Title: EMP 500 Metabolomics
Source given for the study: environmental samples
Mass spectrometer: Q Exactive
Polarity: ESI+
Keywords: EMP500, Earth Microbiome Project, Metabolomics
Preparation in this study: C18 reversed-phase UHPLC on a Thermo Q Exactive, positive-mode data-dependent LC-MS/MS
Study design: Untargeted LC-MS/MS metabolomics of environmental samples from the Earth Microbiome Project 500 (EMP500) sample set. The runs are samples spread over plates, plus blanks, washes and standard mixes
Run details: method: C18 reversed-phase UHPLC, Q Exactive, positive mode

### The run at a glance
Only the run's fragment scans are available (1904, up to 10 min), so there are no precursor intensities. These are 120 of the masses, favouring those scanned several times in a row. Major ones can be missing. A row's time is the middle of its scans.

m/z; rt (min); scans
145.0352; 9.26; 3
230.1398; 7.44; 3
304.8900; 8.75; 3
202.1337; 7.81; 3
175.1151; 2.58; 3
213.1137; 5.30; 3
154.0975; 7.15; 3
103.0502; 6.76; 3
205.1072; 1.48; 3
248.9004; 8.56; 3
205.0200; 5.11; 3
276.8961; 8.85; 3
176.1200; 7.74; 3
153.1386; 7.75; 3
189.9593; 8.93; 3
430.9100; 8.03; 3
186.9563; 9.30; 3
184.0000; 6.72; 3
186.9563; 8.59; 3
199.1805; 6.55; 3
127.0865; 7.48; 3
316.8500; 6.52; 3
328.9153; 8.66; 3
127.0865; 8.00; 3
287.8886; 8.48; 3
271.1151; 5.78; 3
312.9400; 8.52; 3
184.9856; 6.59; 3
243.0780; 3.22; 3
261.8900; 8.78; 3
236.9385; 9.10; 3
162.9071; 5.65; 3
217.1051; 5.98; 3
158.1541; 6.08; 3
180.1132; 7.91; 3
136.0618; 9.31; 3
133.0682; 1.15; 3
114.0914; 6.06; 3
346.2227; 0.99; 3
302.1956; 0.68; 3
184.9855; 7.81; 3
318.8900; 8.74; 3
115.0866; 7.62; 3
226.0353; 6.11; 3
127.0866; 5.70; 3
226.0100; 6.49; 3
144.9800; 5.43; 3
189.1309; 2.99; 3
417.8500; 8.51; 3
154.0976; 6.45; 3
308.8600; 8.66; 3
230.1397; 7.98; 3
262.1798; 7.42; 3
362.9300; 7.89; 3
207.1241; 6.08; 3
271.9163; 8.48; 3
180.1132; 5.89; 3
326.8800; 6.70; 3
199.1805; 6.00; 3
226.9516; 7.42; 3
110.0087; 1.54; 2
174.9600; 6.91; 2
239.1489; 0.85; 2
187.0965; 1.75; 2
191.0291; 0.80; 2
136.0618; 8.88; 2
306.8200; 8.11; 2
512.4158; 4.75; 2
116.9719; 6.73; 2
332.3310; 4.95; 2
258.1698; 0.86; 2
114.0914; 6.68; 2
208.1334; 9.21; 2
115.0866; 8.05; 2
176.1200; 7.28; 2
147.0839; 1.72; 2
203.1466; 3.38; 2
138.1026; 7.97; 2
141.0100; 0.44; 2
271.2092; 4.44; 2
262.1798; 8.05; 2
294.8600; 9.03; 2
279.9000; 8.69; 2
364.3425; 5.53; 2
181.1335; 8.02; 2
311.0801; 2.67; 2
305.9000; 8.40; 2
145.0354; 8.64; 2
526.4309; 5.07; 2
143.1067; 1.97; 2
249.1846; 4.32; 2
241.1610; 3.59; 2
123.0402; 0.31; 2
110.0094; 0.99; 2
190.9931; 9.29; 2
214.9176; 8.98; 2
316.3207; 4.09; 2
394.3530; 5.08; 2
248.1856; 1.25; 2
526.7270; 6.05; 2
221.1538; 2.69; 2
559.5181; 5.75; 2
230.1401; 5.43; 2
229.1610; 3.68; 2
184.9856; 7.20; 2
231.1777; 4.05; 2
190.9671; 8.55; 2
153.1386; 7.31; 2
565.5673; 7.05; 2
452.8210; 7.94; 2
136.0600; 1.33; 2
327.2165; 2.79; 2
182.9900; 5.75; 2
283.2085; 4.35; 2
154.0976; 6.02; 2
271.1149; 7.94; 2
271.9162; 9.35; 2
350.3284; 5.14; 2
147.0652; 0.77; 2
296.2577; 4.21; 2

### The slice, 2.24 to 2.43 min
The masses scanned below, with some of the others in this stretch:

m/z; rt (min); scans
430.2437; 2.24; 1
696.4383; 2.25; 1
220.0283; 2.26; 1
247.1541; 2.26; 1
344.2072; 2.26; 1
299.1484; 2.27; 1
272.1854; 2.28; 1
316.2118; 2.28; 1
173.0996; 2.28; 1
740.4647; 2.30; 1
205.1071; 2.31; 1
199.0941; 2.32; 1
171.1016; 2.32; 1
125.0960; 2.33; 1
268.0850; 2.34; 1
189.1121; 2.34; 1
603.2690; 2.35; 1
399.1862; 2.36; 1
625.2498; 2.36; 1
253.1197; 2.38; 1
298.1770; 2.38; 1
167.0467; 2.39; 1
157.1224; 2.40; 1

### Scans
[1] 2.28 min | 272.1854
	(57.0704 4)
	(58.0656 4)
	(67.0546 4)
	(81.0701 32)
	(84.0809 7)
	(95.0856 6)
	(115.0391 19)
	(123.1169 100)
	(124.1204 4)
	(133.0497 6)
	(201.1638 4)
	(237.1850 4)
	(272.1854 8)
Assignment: The ion is C14H26NO4+.

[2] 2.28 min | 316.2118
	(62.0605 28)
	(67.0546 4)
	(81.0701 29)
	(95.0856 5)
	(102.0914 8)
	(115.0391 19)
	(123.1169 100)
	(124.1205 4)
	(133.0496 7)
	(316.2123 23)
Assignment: Fragments: 123.1169 C9H15+, 115.0391 C5H7O3+, 81.0701 C6H9+, 62.0605 C2H8NO+. Ion C16H30NO5+, likely [M+H]+ of C16H29NO5; structure open. Class: Fatty Acyls.
Ranked candidates for C16H29NO5 [M+H]+: COC(=O)CCC(=O)OC1CC(C)(C)N(CCO)C(C)(C)C1 (in silico) (16%); COC(=O)CCC(=O)OCCN1C(C)(C)CC(O)CC1(C)C (6%); something else (78%)

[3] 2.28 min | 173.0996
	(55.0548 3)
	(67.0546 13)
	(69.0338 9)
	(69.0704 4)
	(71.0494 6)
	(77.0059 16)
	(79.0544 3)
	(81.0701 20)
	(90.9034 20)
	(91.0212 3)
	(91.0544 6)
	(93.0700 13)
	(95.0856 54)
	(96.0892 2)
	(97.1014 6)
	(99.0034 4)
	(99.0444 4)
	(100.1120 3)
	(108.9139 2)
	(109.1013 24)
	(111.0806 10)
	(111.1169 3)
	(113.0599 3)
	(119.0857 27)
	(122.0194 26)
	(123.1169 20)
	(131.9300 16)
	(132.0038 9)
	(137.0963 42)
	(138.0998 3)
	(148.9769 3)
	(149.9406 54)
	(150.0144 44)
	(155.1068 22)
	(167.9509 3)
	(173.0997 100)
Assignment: Ion C9H17OS+, likely [M+H]+ of C9H16OS; structure open. This scan alone may not settle the call.

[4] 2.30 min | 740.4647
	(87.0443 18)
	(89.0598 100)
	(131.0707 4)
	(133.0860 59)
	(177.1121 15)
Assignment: Fragments: 133.0860 C6H13O3+, 89.0598 C4H9O2+, 87.0443 C4H7O2+. Likely HO-PEG16-OH, OCCOCCOCCOCCOCCOCCOCCOCCOCCOCCOCCOCCOCCOCCOCCOCCO (C32H66O17, [M+NH4]+). Class: Organooxygen compounds.
Ranked candidates for C32H66O17 [M+NH4]+: HO-PEG16-OH, OCCOCCOCCOCCOCCOCCOCCOCCOCCOCCOCCOCCOCCOCCOCCOCCO (83%); something else (17%)

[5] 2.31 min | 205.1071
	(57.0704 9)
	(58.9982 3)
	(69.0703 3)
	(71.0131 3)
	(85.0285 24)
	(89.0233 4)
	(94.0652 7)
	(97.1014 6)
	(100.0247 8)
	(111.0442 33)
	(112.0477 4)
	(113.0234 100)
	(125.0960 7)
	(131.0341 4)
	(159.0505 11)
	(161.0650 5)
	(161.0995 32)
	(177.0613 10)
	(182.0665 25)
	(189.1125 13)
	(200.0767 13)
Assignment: Ion C9H17O5+, likely [M+H]+ of C9H16O5; structure open. Some main peaks are unassigned, so the spectrum may be mixed.

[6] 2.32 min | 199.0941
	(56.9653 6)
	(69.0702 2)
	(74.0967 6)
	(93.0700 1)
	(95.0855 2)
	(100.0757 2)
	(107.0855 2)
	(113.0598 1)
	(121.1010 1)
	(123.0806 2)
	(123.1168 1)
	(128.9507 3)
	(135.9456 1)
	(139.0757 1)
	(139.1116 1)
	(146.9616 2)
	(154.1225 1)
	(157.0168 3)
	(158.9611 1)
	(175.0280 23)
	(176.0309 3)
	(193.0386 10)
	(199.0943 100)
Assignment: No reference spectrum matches. No confident formula. By mass alone: 69.0702 C5H9+.

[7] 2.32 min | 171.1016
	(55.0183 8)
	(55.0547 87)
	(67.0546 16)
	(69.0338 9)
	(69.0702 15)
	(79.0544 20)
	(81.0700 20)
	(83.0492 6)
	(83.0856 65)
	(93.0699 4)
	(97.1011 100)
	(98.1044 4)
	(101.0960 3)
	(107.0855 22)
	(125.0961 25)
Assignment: The ion is C9H15O3+. Class: Lactones.

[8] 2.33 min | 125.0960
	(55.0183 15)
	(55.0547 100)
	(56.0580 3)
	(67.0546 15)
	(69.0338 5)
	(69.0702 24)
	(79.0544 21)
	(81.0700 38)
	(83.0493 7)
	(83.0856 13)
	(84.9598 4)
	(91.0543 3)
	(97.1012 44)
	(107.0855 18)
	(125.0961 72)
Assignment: Fragments: 97.1012 C7H13+, 81.0700 C6H9+, 69.0702 C5H9+, 55.0547 C4H7+. The ion is C8H13O+.

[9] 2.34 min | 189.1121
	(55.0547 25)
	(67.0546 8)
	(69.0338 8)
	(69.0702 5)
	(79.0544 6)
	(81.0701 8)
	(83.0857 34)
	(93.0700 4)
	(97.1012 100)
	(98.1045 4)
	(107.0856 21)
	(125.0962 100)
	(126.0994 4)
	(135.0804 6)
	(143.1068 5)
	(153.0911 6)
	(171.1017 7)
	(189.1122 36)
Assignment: Assigned product ions: 125.0962 C8H13O+, 97.1012 C7H13+, 83.0857 C6H11+. The ion is C9H17O4+. Class: Fatty Acyls. Possibly formed in the source.

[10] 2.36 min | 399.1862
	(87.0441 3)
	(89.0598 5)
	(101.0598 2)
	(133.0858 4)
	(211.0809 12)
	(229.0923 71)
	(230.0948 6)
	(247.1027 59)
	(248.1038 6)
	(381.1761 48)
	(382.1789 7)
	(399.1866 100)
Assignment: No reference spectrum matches. No confident formula. Precursor loses H2O to 381.1761. By mass alone: 89.0598 C4H9O2+.

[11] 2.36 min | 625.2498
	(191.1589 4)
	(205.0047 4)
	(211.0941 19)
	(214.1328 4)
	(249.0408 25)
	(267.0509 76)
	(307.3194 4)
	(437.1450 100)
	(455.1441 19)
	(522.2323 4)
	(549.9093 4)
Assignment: Ion C30H41O14+, likely [M+H]+ of C30H40O14; structure open. This scan alone may not settle the call.
Ranked candidates for C30H40O14 [M+H]+: COc1cc(C(=O)OCC2OC(OC3CC4(C)COC(C)(C3)C4(O)C=CC(C)=CC(=O)O)C(O)C(O)C2O)cc(OC)c1O (18%); something else (82%)

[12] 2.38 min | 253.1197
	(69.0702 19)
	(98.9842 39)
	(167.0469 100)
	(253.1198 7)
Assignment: Best ion formula, uncertain: C10H22O5P+. Class: Organic phosphoric acids and derivatives.
Ranked candidates for C10H21O5P [M+H]+: CC(C)(CO)COP1(=O)OCC(C)(C)CO1 (in silico) (14%); CCC(OP1(=O)OCC(C)(C)CO1)C(C)O (7%); something else (79%)

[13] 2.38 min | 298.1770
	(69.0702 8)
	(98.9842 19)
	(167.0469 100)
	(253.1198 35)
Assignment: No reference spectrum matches. No confident formula. Precursor loses C2H7N to 253.1198. By mass alone: 69.0702 C5H9+.

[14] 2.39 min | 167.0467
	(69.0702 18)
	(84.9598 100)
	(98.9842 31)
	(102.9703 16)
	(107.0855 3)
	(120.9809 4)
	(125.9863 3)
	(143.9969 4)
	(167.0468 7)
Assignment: The ion is C10H8NaO+. This ion alone may not settle the call. Some main peaks are unassigned, so the spectrum may be mixed.

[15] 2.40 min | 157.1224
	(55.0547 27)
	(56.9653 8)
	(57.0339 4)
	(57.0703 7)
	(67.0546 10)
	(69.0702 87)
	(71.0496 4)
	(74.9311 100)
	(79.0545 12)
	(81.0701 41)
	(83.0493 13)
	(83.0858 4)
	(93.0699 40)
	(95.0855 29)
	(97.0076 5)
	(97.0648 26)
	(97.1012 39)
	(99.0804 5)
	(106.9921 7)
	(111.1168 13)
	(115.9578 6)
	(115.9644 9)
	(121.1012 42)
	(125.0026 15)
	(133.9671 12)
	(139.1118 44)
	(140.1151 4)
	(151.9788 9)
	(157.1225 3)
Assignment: Ion C9H17O2+, likely [M+H]+ of C9H16O2; structure open. Class: Lactones.
Ranked candidates for C9H16O2 [M+H]+: Delta-nonalactone, CCCCC1CCCC(=O)O1 (28%); -Nonanolactone, CCCCCC1CCC(=O)O1 (14%); 3-Methyl-4-octanolide, CCCCC1OC(=O)CC1C (5%); 4-Hydroxynonenal, CCCCCC(O)C=CC=O (3%); something else (50%)

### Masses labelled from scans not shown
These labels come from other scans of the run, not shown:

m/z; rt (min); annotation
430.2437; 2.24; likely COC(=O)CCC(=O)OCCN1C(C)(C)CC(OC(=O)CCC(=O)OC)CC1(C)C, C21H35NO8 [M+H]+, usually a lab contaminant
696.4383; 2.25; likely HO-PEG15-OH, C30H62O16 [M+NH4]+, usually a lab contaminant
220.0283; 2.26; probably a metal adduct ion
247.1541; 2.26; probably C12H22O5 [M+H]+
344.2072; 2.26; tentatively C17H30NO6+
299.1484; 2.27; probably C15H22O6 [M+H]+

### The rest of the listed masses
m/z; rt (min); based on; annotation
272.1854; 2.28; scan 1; C14H26NO4+
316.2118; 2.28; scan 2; probably C16H29NO5 [M+H]+
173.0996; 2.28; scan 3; probably C9H16OS [M+H]+
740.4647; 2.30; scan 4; likely HO-PEG16-OH, C32H66O17 [M+NH4]+, usually a lab contaminant
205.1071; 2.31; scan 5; probably C9H16O5 [M+H]+ (the spectrum may be mixed)
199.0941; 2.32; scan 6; unknown
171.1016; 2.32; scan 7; C9H15O3+
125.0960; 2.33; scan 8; C8H13O+
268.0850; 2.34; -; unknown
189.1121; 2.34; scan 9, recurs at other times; C9H17O4+ (perhaps background, or a peak's tail)
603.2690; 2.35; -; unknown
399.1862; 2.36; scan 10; unknown
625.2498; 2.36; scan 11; probably C30H40O14 [M+H]+
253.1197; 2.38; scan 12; tentatively C10H22O5P+
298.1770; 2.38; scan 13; unknown
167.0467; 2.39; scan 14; probably C10H8NaO+ (the spectrum may be mixed)
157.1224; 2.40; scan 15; probably C9H16O2 [M+H]+